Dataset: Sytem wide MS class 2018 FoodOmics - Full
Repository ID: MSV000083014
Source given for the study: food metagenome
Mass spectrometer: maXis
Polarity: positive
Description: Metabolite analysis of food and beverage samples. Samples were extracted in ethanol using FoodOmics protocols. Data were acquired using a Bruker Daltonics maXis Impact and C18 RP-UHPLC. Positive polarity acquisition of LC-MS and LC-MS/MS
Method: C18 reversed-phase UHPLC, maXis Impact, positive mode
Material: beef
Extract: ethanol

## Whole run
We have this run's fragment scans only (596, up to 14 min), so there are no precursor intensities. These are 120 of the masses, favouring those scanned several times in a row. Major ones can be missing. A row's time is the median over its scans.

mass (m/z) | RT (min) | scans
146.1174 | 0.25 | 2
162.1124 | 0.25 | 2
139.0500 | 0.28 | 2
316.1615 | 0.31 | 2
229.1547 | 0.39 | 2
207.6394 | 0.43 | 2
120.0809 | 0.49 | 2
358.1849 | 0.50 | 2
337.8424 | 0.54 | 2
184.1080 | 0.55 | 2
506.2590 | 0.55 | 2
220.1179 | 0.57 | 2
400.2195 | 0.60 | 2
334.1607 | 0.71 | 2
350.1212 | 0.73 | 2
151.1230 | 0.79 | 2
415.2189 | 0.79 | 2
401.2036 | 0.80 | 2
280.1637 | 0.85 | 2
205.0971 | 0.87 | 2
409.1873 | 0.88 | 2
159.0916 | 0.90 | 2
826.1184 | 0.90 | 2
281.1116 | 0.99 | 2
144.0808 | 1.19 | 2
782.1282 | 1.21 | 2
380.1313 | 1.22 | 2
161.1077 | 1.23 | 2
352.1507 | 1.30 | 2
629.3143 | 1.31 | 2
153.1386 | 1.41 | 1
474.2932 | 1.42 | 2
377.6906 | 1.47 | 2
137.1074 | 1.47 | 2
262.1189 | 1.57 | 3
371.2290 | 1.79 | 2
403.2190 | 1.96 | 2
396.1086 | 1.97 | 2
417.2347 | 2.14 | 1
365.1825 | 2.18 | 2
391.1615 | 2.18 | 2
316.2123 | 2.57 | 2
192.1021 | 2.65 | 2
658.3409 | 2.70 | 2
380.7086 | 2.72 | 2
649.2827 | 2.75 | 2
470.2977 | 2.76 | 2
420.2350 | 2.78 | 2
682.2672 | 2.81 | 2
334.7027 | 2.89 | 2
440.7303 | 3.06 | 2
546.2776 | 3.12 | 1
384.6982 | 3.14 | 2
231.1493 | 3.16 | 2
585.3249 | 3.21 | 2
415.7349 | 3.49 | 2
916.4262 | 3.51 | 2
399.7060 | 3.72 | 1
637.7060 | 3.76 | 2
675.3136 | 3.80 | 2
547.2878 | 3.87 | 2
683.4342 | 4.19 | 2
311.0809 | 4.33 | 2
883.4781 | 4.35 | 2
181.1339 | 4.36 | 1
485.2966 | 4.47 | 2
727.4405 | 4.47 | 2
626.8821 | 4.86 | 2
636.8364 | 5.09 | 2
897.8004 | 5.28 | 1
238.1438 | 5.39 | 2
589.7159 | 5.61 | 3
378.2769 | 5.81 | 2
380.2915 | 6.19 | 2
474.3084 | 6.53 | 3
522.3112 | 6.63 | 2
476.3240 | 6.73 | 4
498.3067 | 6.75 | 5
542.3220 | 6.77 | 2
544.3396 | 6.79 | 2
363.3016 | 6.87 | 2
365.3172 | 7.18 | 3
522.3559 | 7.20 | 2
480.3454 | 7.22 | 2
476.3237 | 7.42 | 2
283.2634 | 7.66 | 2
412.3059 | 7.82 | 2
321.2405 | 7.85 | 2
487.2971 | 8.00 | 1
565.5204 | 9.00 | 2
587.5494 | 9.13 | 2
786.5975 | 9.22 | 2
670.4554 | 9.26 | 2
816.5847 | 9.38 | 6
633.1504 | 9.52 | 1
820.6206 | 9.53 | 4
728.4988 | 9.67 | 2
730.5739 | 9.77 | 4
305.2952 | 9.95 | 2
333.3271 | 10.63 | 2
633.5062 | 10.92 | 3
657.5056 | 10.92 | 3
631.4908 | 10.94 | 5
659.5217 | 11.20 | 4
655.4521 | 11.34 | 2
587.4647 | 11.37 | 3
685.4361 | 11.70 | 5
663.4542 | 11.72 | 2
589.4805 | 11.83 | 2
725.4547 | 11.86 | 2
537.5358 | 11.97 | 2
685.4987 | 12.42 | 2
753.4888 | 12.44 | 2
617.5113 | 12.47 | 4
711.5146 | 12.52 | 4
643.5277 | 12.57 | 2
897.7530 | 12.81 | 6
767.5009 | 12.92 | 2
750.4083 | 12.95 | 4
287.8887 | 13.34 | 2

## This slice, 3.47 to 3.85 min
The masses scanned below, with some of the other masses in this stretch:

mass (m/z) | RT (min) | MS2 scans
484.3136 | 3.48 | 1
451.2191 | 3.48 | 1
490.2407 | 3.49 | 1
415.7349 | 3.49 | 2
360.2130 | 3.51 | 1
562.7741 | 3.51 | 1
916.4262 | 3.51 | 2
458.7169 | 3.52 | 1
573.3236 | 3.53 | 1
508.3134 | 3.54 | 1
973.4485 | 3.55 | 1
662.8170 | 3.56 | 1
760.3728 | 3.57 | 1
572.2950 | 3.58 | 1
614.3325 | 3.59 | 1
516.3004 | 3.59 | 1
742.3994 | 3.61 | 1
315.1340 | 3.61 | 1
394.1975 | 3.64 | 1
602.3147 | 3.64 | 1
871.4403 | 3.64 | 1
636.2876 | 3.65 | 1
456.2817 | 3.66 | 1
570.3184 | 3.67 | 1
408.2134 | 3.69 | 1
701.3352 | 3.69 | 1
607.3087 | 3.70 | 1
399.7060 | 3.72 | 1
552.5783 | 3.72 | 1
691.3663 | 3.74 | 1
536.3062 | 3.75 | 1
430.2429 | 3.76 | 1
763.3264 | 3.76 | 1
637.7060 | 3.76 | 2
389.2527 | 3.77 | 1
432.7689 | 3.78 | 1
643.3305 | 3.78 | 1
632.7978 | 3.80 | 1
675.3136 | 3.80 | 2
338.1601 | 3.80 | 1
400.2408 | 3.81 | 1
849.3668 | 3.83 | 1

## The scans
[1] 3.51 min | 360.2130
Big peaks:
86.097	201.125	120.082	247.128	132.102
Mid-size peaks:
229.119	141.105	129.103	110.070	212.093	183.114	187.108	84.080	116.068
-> C16H30N3O6+; most likely C16H29N3O6 as [M+H]+. No structure assigned.
Annotated peaks:
  84.080 C5H10N+
  86.097 C5H12N+
  120.082 C8H10N+
  129.103 C6H13N2O+
  132.102 C6H14NO2+
  183.114 C9H15N2O2+
  187.108 C8H15N2O3+
  212.093 C10H14NO4+
  229.119 C10H17N2O4+
  247.128 C10H19N2O5+

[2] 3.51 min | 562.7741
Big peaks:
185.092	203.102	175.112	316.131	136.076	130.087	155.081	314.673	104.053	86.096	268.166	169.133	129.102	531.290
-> Small ions: 136.076 C8H10NO+, 130.087 C6H12NO2+, 86.096 C5H12N+.

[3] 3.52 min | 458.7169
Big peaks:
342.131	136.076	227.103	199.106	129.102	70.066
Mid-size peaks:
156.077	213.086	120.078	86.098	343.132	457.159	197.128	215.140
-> Small ions: 156.077 C6H10N3O2+, 136.076 C8H10NO+.

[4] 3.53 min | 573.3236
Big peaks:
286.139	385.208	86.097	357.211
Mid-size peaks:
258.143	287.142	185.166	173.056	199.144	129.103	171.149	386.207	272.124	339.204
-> Small ions: 173.056 C6H9N2O4+, 129.103 C6H13N2O+, 86.097 C5H12N+.

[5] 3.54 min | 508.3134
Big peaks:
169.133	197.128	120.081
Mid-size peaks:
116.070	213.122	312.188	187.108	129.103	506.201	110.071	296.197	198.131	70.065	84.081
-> Candidate ion formulas, none certain: C25H42N5O6+, score 0.09. Small ions: 120.081 C8H10N+, 116.070 C5H10NO2+, 110.071 C5H8N3+, 84.081 C5H10N+, 70.065 C4H8N+.

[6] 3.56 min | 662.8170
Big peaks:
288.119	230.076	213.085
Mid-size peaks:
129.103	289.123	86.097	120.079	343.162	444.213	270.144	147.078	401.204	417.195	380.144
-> Small ions: 129.103 C6H13N2O+.

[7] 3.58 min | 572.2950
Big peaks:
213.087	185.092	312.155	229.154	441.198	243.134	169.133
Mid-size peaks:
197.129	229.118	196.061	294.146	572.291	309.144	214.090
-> No annotation.

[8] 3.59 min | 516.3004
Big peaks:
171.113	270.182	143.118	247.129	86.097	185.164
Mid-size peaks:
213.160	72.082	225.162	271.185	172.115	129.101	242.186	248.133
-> Ion formula probably C23H42N5O8+. This scan alone may not settle the call.
Annotated peaks:
  86.097 C5H12N+
  143.118 C7H15N2O+
  171.113 C8H15N2O2+
  185.164 C10H21N2O+
  213.160 C11H21N2O2+
  242.186 C12H24N3O2+
  247.129 C10H19N2O5+
  270.182 C13H24N3O3+

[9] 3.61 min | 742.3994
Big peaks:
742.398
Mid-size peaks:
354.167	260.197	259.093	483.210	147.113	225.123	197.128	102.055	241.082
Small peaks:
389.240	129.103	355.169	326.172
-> Small ions: 147.113 C6H15N2O2+, 102.055 C4H8NO2+.

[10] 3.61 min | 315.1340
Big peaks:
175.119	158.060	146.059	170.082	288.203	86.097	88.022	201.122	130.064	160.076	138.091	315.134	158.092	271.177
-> Ion formula probably C17H19N2O4+.
Annotated peaks:
  86.097 C5H12N+
  130.064 C9H8N+
  138.091 C8H12NO+
  146.059 C9H8NO+
  158.060 C10H8NO+
  160.076 C10H10NO+
  170.082 C8H12NO3+
  315.134 precursor

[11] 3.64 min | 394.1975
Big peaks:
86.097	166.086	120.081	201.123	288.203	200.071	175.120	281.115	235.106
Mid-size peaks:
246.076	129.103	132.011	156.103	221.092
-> C19H28N3O6+; most likely C19H27N3O6 as [M+H]+. No structure assigned. This scan alone may not settle the call.
Annotated peaks:
  86.097 C5H12N+
  120.081 C8H10N+
  129.103 C6H13N2O+
  156.103 C8H14NO2+
  166.086 C9H12NO2+
  200.071 C12H10NO2+
  201.123 C9H17N2O3+
  221.092 C11H13N2O3+
  246.076 C13H12NO4+
  281.115 C13H17N2O5+

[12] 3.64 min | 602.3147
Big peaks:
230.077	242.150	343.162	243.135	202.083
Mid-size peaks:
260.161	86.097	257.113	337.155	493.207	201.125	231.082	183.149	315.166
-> C25H44N7O10+; most likely C25H43N7O10 as [M+H]+. No structure assigned.
Annotated peaks:
  86.097 C5H12N+
  183.149 C10H19N2O+
  201.125 C9H17N2O3+
  202.083 C7H12N3O4+
  230.077 C8H12N3O5+
  242.150 C11H20N3O3+
  257.113 C11H17N2O5+
  493.207 C23H31N3O9+•

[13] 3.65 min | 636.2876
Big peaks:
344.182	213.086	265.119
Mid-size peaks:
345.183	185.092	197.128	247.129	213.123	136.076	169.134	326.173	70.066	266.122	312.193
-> Small ions: 169.134 C9H17N2O+, 136.076 C8H10NO+.

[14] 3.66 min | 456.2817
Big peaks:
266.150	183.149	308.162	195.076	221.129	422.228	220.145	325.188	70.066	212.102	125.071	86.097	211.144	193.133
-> C21H38N5O6+; most likely C21H37N5O6 as [M+H]+. No structure assigned.
Annotated peaks:
  70.066 C4H8N+
  86.097 C5H12N+
  125.071 C6H9N2O+
  183.149 C10H19N2O+
  193.133 C11H17N2O+
  195.076 C9H11N2O3+
  211.144 C11H19N2O2+
  220.145 C12H18N3O+
  221.129 C12H17N2O2+
  266.150 C13H20N3O3+
  325.188 C15H25N4O4+
Ranked candidates for C21H37N5O6 [M+H]+:
  CC(C)CC(NC(=O)C(CC(C)C)NC(=O)C1CCCN1C(=O)C(N)CC(N)=O)C(=O)O (in silico) (0.06)
  CCC(C)C(NC(=O)C(CC(C)C)NC(=O)C1CCCN1C(=O)C(N)CC(N)=O)C(=O)O (in silico) (0.04)
  CCC(C)C(NC(=O)C1CCCN1C(=O)C(N)CC(N)=O)C(=O)NC(CC(C)C)C(=O)O (in silico) (0.03)
  something else (0.87)

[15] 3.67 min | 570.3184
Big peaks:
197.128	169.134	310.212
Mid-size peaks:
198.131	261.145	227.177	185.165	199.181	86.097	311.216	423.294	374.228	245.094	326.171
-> Small ions: 169.134 C9H17N2O+.

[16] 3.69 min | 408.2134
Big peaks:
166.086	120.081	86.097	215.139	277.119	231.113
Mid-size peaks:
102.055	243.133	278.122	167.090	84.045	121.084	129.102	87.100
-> C20H30N3O6+; most likely C20H29N3O6 as [M+H]+. No structure assigned.
Annotated peaks:
  84.045 C4H6NO+
  86.097 C5H12N+
  102.055 C4H8NO2+
  120.081 C8H10N+
  129.102 C6H13N2O+
  166.086 C9H12NO2+
  215.139 C10H19N2O3+
  231.113 C13H15N2O2+
  277.119 C14H17N2O4+
Ranked candidates for C20H29N3O6 [M+H]+:
  Ile-Glu-Phe, CCC(C)C(N)C(=O)NC(CCC(=O)O)C(=O)NC(Cc1ccccc1)C(=O)O (0.17)
  Leu-Glu-Phe, CC(C)CC(N)C(=O)NC(CCC(=O)O)C(=O)NC(Cc1ccccc1)C(=O)O (0.13)
  something else (0.70)

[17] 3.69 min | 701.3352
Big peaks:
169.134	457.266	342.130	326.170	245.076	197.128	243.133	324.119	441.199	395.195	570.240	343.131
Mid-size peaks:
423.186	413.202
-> Small ions: 169.134 C9H17N2O+.

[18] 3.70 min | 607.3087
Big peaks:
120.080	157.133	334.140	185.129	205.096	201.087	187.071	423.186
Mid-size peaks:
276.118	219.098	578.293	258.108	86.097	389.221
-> C28H43N6O9+; most likely C28H42N6O9 as [M+H]+. No structure assigned.
Annotated peaks:
  86.097 C5H12N+
  120.080 C8H10N+
  157.133 C8H17N2O+
  185.129 C9H17N2O2+
  201.087 C8H13N2O4+
  205.096 C9H11N5O+•
  219.098 C8H15N2O5+
  258.108 C10H16N3O5+
  334.140 C16H20N3O5+
  389.221 C22H31NO5+•
  423.186 C19H27N4O7+
Ranked candidates for C28H42N6O9 [M+H]+:
  CC(C)CC(NC(=O)C(C)N)C(=O)NC(Cc1ccccc1)C(=O)NCC(=O)NC(CCC(=O)O)C(=O)NC(C)C(=O)O (in silico) (0.11)
  CCC(C)C(NC(=O)C(C)N)C(=O)NC(Cc1ccccc1)C(=O)NCC(=O)NC(CCC(=O)O)C(=O)NC(C)C(=O)O (in silico) (0.05)
  something else (0.84)

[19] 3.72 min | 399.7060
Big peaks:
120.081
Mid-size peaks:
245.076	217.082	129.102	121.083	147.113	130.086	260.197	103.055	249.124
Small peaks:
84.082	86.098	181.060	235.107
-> Small ions: 147.113 C6H15N2O2+, 130.086 C6H12NO2+, 129.102 C6H13N2O+, 120.081 C8H10N+, 103.055 C8H7+.

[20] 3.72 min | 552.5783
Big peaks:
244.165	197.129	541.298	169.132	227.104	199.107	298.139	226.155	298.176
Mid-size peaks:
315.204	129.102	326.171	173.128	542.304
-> Not annotated.

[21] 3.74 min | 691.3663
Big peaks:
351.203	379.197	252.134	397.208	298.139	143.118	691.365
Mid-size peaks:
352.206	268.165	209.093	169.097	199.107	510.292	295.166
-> Small ions: 169.097 C8H13N2O2+, 143.118 C7H15N2O+.

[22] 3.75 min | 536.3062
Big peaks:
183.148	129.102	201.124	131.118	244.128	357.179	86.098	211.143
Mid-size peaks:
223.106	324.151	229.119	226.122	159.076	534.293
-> Small ions: 159.076 C6H11N2O3+, 131.118 C6H15N2O+, 129.102 C6H13N2O+.

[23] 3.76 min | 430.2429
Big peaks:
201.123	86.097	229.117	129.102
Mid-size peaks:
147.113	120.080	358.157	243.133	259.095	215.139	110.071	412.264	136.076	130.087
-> Ion formula probably C21H36NO8+. This scan alone may not settle the call. Some main peaks are unassigned, so the spectrum may be mixed.

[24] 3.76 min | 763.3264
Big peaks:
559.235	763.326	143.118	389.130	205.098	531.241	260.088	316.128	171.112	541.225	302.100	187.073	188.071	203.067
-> Ion formula probably C33H47N8O13+.
Annotated peaks:
  143.118 C7H15N2O+
  171.112 C8H15N2O2+
  188.071 C11H10NO2+
  205.098 C11H13N2O2+
  763.326 precursor

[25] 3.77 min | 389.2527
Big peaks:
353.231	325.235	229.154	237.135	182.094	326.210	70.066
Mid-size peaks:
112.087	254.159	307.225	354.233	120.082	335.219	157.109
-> Neutral losses: 2 H2O to 353.231. Small ions: 157.109 C6H13N4O+, 120.082 C8H10N+, 112.087 C5H10N3+.

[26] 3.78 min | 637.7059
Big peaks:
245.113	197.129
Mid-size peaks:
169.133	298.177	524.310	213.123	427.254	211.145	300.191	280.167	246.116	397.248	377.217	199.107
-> No annotation.

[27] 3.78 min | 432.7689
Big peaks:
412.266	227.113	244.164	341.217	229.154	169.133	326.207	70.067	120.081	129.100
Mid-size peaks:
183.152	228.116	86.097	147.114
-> Small ions: 120.081 C8H10N+, 86.097 C5H12N+.

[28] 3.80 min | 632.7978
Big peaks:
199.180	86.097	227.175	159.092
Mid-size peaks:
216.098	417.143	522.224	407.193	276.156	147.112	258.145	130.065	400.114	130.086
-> Small ions: 159.092 C10H11N2+, 130.065 C9H8N+, 86.097 C5H12N+.

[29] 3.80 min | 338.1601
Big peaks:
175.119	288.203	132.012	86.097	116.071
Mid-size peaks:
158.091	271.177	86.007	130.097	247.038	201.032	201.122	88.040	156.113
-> Ion formula probably C17H24NO6+. This spectrum alone may not be enough to confirm it. Some main peaks are unassigned, so the spectrum may be mixed.

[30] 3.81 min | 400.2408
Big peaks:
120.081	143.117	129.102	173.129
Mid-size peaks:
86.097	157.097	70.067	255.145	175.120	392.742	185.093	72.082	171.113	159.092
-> Small ions: 173.129 C8H17N2O2+, 171.113 C8H15N2O2+, 159.092 C10H11N2+, 120.081 C8H10N+, 86.097 C5H12N+.

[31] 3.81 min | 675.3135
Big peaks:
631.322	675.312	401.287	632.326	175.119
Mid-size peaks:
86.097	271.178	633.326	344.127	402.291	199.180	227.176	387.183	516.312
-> Neutral losses: CO2 to 631.322. Small ions: 86.097 C5H12N+.

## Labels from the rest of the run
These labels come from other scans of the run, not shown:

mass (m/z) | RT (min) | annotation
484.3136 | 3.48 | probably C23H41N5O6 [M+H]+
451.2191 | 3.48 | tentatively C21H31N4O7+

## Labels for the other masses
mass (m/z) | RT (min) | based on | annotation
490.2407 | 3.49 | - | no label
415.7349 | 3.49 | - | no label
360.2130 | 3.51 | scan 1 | probably C16H29N3O6 [M+H]+
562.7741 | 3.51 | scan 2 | no label
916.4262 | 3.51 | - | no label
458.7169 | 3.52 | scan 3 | no label
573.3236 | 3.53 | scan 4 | no label
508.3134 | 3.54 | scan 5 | no label
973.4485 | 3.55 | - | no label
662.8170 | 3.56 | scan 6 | no label
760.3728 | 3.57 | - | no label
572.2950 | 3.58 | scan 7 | no label
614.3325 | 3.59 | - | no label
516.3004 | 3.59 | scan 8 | tentatively C23H42N5O8+
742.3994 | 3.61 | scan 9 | no label
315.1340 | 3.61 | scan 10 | tentatively C17H19N2O4+
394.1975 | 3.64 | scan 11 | probably C19H27N3O6 [M+H]+
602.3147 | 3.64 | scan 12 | probably C25H43N7O10 [M+H]+
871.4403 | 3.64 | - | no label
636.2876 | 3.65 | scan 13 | no label
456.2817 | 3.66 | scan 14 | probably C21H37N5O6 [M+H]+
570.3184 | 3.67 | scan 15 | no label
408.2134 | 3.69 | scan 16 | probably C20H29N3O6 [M+H]+
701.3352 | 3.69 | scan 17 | no label
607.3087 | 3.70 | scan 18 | probably C28H42N6O9 [M+H]+
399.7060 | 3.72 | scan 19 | no label
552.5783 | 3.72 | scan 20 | no label
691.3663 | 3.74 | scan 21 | no label
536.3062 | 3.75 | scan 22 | no label
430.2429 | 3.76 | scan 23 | tentatively C21H36NO8+ (the spectrum may be mixed)
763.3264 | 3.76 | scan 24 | tentatively C33H47N8O13+
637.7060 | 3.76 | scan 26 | no label
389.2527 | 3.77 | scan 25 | no label
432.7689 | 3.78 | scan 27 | no label
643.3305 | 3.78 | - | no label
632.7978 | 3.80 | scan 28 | no label
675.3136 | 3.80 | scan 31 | no label
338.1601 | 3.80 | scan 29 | tentatively C17H24NO6+ (the spectrum may be mixed)
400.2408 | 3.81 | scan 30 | no label
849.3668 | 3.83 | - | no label